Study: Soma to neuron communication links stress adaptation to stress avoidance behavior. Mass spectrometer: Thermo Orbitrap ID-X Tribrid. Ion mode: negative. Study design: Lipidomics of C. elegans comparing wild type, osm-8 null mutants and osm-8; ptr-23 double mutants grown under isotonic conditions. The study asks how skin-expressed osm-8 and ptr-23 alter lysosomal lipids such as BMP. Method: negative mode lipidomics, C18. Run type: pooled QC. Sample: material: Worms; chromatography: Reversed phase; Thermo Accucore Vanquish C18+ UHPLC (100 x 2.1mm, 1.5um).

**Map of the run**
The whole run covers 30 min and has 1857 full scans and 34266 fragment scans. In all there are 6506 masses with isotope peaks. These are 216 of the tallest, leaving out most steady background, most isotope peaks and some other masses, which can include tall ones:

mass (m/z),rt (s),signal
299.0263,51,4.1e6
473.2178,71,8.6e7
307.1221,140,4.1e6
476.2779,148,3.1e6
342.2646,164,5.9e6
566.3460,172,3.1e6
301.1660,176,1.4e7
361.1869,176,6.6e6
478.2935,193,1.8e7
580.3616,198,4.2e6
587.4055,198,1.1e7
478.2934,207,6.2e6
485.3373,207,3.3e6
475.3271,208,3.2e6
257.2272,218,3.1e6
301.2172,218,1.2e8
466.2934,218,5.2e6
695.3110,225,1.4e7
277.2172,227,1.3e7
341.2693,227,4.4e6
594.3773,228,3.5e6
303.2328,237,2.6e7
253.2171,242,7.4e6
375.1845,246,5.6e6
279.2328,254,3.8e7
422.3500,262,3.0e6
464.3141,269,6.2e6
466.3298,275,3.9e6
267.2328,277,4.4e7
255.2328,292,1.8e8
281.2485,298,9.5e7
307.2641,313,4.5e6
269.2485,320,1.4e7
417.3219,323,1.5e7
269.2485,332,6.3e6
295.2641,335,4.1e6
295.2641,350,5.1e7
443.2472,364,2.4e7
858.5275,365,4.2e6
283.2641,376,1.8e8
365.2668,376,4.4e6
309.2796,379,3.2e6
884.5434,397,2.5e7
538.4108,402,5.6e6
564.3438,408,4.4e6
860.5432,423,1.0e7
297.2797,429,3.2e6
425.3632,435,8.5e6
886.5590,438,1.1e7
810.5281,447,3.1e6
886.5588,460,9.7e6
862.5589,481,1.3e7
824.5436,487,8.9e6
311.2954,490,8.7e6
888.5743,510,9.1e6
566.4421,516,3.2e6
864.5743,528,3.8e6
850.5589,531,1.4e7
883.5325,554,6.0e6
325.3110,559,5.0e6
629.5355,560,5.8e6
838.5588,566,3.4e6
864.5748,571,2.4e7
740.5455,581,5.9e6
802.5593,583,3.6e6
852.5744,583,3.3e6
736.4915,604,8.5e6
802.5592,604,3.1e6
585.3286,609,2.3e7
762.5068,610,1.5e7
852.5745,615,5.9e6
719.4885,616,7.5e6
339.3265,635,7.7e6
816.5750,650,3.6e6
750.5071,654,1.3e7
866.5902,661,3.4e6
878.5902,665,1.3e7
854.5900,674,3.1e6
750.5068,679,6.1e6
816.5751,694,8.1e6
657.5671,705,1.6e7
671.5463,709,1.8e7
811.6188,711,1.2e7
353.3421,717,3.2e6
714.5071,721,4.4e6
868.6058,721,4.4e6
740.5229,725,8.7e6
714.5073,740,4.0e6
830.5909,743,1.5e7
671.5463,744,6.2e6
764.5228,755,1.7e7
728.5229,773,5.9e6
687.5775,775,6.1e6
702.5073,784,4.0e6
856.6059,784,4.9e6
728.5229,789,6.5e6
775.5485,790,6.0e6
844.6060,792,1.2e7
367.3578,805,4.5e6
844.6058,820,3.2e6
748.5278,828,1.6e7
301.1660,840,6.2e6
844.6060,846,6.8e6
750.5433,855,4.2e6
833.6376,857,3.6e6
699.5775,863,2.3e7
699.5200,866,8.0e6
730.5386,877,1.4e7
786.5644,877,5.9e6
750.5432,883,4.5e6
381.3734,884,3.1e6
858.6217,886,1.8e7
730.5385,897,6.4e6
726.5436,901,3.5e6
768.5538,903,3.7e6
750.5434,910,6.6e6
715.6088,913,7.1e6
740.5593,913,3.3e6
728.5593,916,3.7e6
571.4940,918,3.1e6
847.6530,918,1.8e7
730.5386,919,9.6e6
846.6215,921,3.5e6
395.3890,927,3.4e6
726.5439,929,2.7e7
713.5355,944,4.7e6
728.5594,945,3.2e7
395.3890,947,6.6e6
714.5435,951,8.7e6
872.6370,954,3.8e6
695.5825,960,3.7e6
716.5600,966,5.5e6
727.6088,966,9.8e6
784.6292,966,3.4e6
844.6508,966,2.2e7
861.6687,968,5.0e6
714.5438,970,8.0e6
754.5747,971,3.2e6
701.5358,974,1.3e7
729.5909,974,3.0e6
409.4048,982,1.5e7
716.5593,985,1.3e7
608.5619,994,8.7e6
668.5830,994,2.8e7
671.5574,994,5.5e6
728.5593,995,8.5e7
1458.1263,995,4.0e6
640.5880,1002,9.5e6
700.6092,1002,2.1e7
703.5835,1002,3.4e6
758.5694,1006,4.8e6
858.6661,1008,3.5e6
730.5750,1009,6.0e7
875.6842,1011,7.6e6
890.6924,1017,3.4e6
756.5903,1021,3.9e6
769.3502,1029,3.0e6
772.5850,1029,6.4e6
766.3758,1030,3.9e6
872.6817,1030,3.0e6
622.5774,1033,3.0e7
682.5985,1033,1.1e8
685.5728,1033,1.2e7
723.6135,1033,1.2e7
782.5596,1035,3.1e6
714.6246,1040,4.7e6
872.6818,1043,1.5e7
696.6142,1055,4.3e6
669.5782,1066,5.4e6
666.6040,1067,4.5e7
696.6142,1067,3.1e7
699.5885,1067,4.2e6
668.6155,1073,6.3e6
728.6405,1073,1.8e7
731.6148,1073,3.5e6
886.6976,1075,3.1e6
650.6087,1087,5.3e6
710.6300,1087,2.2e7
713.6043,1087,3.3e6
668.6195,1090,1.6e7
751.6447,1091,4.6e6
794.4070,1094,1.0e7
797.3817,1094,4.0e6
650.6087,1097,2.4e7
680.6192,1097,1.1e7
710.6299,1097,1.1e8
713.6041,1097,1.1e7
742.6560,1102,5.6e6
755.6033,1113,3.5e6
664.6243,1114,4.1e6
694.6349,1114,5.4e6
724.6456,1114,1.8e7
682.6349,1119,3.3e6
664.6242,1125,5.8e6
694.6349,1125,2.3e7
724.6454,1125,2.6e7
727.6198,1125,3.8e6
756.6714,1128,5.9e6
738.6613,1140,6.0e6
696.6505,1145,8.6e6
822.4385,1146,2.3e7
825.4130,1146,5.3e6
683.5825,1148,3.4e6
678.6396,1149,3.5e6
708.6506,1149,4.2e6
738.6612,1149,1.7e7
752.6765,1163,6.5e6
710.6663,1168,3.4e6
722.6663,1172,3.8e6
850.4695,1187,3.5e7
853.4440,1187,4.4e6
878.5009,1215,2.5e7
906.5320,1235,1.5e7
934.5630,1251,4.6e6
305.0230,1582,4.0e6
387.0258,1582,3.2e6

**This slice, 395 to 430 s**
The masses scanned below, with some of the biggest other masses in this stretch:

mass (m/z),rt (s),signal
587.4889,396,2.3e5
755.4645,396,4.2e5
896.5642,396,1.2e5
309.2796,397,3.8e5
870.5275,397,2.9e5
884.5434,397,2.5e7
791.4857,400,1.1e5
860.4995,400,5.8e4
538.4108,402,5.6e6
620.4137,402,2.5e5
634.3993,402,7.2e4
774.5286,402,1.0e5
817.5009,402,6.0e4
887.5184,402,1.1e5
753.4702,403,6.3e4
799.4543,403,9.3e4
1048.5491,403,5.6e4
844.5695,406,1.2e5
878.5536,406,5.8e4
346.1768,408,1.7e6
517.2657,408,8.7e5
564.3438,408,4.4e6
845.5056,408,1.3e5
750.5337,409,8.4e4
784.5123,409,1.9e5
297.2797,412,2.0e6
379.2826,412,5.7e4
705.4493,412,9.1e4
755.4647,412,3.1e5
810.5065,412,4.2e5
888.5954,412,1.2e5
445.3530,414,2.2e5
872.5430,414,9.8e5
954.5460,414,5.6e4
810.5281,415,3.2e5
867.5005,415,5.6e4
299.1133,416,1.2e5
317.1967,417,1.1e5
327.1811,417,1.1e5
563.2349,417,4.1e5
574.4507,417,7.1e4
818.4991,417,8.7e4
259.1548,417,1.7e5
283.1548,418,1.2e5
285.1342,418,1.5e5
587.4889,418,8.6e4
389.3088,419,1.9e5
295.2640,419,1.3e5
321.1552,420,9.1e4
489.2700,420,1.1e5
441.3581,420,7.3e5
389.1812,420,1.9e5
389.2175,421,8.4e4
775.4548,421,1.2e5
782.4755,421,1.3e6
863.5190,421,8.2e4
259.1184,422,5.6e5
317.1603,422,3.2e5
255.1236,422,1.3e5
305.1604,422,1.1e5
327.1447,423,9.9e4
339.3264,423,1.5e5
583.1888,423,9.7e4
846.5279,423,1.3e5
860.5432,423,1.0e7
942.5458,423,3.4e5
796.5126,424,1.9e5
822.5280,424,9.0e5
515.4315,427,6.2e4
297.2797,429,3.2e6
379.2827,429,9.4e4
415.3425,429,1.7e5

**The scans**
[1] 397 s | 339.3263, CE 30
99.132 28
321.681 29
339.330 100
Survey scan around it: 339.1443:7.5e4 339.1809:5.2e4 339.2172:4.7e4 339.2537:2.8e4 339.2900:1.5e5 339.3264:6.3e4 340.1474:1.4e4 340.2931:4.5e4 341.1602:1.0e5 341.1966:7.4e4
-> Best ion formula, uncertain: C22H43O2-. A better scan would help confirm this. The spectrum may be mixed.

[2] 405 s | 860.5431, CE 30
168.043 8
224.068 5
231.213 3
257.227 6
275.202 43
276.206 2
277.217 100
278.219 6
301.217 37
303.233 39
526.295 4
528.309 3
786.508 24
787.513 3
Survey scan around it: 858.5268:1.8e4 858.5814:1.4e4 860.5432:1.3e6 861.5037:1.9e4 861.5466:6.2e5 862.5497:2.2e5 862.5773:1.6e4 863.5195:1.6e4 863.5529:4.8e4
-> Fragments are those of a phosphatidylcholine. Mass fits PC 38:8, C46H76NO8P, as [M+CH3COO]-. Only the total of carbons and double bonds is known.
Peak assignments:
786.508 = C45H73NO8P- (loss of C3H6O2)
303.233 = C20H31O2-
301.217 = C20H29O2-
277.217 = C18H29O2-
275.202 = C18H27O2-
257.227 = C19H29-
168.043 = C4H11NO4P-

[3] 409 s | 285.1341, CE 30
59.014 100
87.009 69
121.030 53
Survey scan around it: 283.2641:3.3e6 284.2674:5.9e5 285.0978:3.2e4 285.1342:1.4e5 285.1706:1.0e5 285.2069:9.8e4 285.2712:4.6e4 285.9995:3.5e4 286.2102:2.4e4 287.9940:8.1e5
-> The ion is C14H21O6-. Estimated probability 0.99.
Peak assignments:
121.030 = C7H5O2-
87.009 = C3H3O3-
59.014 = C2H3O2-

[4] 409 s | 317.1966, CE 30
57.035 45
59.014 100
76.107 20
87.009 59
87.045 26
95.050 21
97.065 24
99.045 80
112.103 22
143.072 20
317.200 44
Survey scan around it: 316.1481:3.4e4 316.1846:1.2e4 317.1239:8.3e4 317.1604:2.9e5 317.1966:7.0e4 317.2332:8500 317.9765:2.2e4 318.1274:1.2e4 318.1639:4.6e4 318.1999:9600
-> The ion is C16H29O6-. Estimated probability 0.98.
Peak assignments:
317.200 = C16H29O6- precursor
143.072 = C7H11O3-
99.045 = C5H7O2-
97.065 = C6H9O-
95.050 = C6H7O-
87.045 = C4H7O2-
87.009 = C3H3O3-
59.014 = C2H3O2-
57.035 = C3H5O-

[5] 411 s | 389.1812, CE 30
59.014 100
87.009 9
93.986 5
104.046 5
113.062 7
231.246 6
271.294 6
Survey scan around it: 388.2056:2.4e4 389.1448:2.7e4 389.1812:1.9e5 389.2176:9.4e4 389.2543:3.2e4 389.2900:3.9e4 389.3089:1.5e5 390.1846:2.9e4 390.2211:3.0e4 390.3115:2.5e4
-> The ion is C18H29O9-. Estimated probability 0.98.
Peak assignments:
113.062 = C6H9O2-
87.009 = C3H3O3-
59.014 = C2H3O2-

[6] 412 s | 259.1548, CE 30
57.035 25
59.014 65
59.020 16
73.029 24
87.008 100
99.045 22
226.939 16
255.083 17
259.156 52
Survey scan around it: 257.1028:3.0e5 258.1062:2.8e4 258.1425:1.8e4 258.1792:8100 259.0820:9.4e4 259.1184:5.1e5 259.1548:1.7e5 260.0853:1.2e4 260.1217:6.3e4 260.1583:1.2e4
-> The ion is C13H23O5-. Estimated probability 1.00.
Peak assignments:
259.156 = C13H23O5- precursor
99.045 = C5H7O2-
87.008 = C3H3O3-
73.029 = C3H5O2-
59.014 = C2H3O2-
57.035 = C3H5O-

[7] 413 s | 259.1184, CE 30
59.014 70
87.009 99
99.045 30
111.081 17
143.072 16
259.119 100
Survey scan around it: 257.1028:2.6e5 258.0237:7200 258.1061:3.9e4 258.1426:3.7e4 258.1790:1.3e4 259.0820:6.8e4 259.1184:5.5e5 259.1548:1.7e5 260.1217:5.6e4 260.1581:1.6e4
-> The ion is C12H19O6-. Estimated probability 1.00.
Peak assignments:
259.119 = C12H19O6- precursor
143.072 = C7H11O3-
111.081 = C7H11O-
99.045 = C5H7O2-
87.009 = C3H3O3-
59.014 = C2H3O2-

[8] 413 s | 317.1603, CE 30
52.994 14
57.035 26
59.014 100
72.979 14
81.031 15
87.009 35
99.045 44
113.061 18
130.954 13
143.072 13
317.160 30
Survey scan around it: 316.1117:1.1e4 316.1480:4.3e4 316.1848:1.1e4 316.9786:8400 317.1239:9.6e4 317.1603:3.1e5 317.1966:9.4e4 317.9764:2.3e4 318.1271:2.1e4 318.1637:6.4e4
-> The ion is C15H25O7-. Estimated probability 0.92.
Peak assignments:
317.160 = C15H25O7- precursor
143.072 = C7H11O3-
113.061 = C6H9O2-
99.045 = C5H7O2-
87.009 = C3H3O3-
59.014 = C2H3O2-
57.035 = C3H5O-

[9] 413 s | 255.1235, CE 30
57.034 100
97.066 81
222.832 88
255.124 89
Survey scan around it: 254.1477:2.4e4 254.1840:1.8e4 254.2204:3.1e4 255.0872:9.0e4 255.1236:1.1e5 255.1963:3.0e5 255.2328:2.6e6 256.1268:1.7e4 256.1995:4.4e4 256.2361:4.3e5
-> The ion is C13H19O5-. Estimated probability 0.96.
Peak assignments:
255.124 = C13H19O5- precursor
97.066 = C6H9O-
57.034 = C3H5O-

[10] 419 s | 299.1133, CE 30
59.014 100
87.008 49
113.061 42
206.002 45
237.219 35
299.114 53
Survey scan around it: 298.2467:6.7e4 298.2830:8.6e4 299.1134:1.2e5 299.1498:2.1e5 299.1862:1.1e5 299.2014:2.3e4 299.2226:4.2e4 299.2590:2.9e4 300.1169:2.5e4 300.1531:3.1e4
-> Best ion formula, uncertain: C14H19O7-. Estimated probability 0.84. The spectrum may be mixed.
Peak assignments:
299.114 = C14H19O7- precursor
113.061 = C6H9O2-
87.008 = C3H3O3-
59.014 = C2H3O2-

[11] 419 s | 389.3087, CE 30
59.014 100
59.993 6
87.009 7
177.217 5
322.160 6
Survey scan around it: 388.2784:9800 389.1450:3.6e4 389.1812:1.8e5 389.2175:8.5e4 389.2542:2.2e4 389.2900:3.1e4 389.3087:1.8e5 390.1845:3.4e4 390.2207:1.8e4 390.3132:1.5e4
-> Formula candidates: C22H45O3S- 0.23. The spectrum may be mixed.

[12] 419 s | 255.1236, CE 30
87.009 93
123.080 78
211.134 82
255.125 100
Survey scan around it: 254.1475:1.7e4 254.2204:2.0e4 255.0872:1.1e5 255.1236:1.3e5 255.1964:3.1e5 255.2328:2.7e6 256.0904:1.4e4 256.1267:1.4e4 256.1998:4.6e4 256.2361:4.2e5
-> Best ion formula, uncertain: C13H19O5-. Estimated probability 0.85. The spectrum may be mixed.
Peak assignments:
255.125 = C13H19O5- precursor
211.134 = C12H19O3- (loss of CO2)
87.009 = C3H3O3-
Possible structures for C13H20O5 [M-H]- (probability):
Tricladic acid A, C=C(C(=O)O)C(=CCCCCCC(C)O)C(=O)O 0.09
Tricladic acid B, C=C(C(=O)O)C(=CCCCCC(O)CC)C(=O)O 0.06
not listed 0.85

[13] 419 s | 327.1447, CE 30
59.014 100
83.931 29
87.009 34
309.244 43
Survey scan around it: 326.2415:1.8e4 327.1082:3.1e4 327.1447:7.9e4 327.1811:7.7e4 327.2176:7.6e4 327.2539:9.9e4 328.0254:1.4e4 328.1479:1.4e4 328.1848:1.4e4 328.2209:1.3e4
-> The ion is C16H23O7-. Estimated probability 0.91.
Peak assignments:
87.009 = C3H3O3-
59.014 = C2H3O2-

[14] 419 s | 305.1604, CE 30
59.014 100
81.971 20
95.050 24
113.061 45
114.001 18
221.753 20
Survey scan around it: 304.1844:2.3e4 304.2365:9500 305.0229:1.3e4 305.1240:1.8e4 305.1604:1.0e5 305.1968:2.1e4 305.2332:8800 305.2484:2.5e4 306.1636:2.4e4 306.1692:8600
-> The ion is C14H25O7-. A better scan would help confirm this. Estimated probability 0.95.
Peak assignments:
113.061 = C6H9O2-
95.050 = C6H7O-
59.014 = C2H3O2-

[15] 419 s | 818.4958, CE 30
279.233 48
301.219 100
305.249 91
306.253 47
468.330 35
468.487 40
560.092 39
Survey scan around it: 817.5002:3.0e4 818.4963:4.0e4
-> Best ion formula, uncertain: C43H74NNaO10P-. Another ion of the same compound would help confirm this. Estimated probability 0.86.
Peak assignments:
468.330 = C24H47NNaO6-
305.249 = C20H33O2-
279.233 = C18H31O2-

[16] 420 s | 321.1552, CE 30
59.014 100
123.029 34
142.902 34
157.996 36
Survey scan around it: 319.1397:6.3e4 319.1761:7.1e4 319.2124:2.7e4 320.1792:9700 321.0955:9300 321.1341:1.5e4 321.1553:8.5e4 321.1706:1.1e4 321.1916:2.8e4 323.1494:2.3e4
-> Best ion formula, uncertain: C14H25O8-.

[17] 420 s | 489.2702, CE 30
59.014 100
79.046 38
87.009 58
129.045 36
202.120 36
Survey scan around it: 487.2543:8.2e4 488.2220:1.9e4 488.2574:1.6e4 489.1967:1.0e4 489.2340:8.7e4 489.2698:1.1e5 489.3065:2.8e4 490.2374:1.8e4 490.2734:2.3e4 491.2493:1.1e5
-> Best ion formula, uncertain: C24H41O10-. Another ion of the same compound would help confirm this. Estimated probability 0.71. The spectrum may be mixed.
Peak assignments:
87.009 = C3H3O3-
59.014 = C2H3O2-

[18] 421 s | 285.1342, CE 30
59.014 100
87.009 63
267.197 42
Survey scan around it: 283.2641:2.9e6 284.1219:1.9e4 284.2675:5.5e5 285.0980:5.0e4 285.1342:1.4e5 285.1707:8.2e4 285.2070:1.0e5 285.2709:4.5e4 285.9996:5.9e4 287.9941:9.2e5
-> Best ion formula, uncertain: C14H21O6-. Estimated probability 0.57. The spectrum may be mixed.
Peak assignments:
87.009 = C3H3O3-
59.014 = C2H3O2-

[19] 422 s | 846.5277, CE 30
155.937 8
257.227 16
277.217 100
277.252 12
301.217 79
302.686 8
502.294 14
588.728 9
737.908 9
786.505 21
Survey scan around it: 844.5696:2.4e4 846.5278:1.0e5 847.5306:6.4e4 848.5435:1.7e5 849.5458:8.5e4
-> phosphatidylcholine; PC 18:3_20:5; C46H76NO8P; [M+HCOO]-. Chain lengths come from the fragments; sn-positions and double-bond positions are open.
Peak assignments:
502.294 = C25H45NO7P-
301.217 = C20H29O2-
277.217 = C18H29O2-
257.227 = C19H29-

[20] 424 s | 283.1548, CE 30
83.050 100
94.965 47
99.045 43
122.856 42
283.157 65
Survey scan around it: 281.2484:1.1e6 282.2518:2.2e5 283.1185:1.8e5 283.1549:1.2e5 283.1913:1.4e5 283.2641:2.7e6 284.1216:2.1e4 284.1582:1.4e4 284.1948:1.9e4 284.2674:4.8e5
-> The ion is C15H23O5-. Estimated probability 0.93.
Peak assignments:
283.157 = C15H23O5- precursor
99.045 = C5H7O2-
83.050 = C5H7O-

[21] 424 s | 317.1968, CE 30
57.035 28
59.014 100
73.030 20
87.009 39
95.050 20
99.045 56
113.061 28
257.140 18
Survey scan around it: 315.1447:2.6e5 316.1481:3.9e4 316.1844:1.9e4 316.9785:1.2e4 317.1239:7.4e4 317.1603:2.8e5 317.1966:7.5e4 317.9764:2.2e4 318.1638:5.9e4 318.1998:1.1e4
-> The ion is C16H29O6-. Estimated probability 0.98.
Peak assignments:
257.140 = C13H21O5- (loss of C3H8O)
113.061 = C6H9O2-
99.045 = C5H7O2-
95.050 = C6H7O-
87.009 = C3H3O3-
73.030 = C3H5O2-
59.014 = C2H3O2-
57.035 = C3H5O-

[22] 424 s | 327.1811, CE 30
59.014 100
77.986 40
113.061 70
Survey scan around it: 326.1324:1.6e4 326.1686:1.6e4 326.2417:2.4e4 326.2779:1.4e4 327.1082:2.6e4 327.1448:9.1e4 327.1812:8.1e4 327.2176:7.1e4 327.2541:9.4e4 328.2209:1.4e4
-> The ion is C17H27O6-. Estimated probability 0.91.
Peak assignments:
113.061 = C6H9O2-
59.014 = C2H3O2-

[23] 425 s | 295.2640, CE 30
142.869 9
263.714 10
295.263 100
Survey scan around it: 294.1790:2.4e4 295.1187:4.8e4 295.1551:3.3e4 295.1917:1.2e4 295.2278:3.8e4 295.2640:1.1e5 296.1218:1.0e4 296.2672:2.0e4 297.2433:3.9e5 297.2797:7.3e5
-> Best ion formula, uncertain: C19H35O2-. A better scan would help confirm this. The spectrum may be mixed.

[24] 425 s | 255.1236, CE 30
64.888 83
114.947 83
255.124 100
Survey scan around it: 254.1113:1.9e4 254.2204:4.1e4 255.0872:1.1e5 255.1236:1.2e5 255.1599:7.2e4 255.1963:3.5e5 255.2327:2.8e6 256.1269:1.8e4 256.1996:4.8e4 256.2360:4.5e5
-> The ion is C13H19O5-. A better scan would help confirm this. The spectrum may be mixed.

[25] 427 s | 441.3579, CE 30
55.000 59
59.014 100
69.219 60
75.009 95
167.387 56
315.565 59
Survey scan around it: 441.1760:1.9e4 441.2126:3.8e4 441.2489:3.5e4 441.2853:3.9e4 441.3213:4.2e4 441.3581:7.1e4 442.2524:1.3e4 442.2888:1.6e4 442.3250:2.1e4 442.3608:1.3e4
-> Best ion formula, uncertain: C26H49O5-. A better scan would help confirm this. Some main peaks are unassigned, so the spectrum may be mixed. The spectrum may be mixed.

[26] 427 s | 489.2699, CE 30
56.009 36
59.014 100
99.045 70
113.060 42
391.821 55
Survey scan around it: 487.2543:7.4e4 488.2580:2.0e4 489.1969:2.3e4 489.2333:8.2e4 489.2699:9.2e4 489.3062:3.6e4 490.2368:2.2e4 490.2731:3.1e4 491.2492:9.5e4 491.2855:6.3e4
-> Best ion formula, uncertain: C24H41O10-. A better scan would help confirm this. Estimated probability 0.73. The spectrum may be mixed.
Peak assignments:
113.060 = C6H9O2-
99.045 = C5H7O2-
59.014 = C2H3O2-

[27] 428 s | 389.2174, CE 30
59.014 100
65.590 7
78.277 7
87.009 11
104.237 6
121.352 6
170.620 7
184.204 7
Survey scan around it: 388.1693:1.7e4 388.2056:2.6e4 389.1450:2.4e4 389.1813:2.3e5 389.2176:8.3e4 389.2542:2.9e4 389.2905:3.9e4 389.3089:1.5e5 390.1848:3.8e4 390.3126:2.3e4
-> Best ion formula, uncertain: C19H33O8-. Estimated probability 0.86. The spectrum may be mixed.
Peak assignments:
87.009 = C3H3O3-
59.014 = C2H3O2-

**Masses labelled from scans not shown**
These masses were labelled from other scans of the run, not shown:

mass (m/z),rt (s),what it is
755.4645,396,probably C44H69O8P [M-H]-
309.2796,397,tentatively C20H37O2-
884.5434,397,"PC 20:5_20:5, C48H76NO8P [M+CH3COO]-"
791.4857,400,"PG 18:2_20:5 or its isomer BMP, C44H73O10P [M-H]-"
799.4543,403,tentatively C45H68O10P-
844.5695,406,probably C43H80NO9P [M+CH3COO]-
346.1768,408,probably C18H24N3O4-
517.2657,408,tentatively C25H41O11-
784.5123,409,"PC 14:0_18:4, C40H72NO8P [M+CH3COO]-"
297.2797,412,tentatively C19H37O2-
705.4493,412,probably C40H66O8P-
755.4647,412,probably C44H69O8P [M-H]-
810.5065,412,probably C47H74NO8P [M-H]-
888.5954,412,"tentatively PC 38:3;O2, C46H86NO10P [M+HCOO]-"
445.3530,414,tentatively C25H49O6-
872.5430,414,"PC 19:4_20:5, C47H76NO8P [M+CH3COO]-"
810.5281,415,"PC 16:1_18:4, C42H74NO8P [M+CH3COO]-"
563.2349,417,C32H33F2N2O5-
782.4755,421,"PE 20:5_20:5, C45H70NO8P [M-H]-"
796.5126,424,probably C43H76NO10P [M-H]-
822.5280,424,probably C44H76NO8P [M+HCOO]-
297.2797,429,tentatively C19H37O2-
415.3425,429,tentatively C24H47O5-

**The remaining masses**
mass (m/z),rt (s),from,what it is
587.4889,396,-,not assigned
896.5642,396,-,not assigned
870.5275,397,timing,probably [M+HCOO]- of the molecule that gives 884.5434 (PC 20:5_20:5)
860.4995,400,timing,probably [M+Cl]- of the molecule that gives 884.5434 (PC 20:5_20:5)
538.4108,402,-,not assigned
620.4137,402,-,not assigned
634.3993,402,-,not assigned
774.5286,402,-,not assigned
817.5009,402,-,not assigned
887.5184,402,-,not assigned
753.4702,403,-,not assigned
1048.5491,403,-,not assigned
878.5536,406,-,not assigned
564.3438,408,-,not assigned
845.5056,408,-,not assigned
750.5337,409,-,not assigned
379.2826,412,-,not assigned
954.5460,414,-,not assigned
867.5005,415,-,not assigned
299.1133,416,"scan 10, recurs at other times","tentatively C14H19O7- (the spectrum may be mixed) (perhaps background, or a peak's tail)"
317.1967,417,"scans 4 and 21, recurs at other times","C16H29O6- (perhaps background, or a peak's tail)"
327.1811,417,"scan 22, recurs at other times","C17H27O6- (perhaps background, or a peak's tail)"
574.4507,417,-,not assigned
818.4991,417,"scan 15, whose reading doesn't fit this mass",not assigned
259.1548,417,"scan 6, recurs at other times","C13H23O5- (perhaps background, or a peak's tail)"
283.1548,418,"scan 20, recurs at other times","C15H23O5- (perhaps background, or a peak's tail)"
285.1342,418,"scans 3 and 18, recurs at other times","C14H21O6- (perhaps background, or a peak's tail)"
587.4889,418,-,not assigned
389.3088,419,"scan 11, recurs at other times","not assigned (perhaps background, or a peak's tail)"
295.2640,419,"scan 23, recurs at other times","tentatively C19H35O2- (the spectrum may be mixed) (perhaps background, or a peak's tail)"
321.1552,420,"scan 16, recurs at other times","tentatively C14H25O8- (perhaps background, or a peak's tail)"
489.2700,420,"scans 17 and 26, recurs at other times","tentatively C24H41O10- (the spectrum may be mixed) (perhaps background, or a peak's tail)"
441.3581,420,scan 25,tentatively C26H49O5- (the spectrum may be mixed)
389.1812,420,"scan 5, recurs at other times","C18H29O9- (perhaps background, or a peak's tail)"
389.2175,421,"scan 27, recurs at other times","tentatively C19H33O8- (the spectrum may be mixed) (perhaps background, or a peak's tail)"
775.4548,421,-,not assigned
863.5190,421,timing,probably [M+NO3]- of the molecule that gives 860.5432 (PC 38:8)
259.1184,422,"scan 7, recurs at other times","C12H19O6- (perhaps background, or a peak's tail)"
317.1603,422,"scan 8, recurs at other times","C15H25O7- (perhaps background, or a peak's tail)"
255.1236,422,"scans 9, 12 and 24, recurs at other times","C13H19O5- (perhaps background, or a peak's tail)"
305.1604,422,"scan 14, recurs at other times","probably C14H25O7- (perhaps background, or a peak's tail)"
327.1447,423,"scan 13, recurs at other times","C16H23O7- (perhaps background, or a peak's tail)"
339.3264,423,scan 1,tentatively C22H43O2- (the spectrum may be mixed)
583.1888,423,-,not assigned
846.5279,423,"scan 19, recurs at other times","PC 18:3_20:5, C46H76NO8P [M+HCOO]- (perhaps background, or a peak's tail)"
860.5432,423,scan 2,"PC 38:8, C46H76NO8P [M+CH3COO]-"
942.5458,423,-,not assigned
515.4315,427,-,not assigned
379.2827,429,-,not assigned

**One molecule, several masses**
- At 397 s, 3 masses probably come from one molecule, PC 20:5_20:5 (C48H76NO8P): 884.5434 [M+CH3COO]-, 870.5275 [M+HCOO]- and 860.4995 [M+Cl]-.
- At 423 s, 2 masses probably come from one molecule, PC 38:8 (C46H76NO8P): 860.5432 [M+CH3COO]- and 863.5190 [M+NO3]-.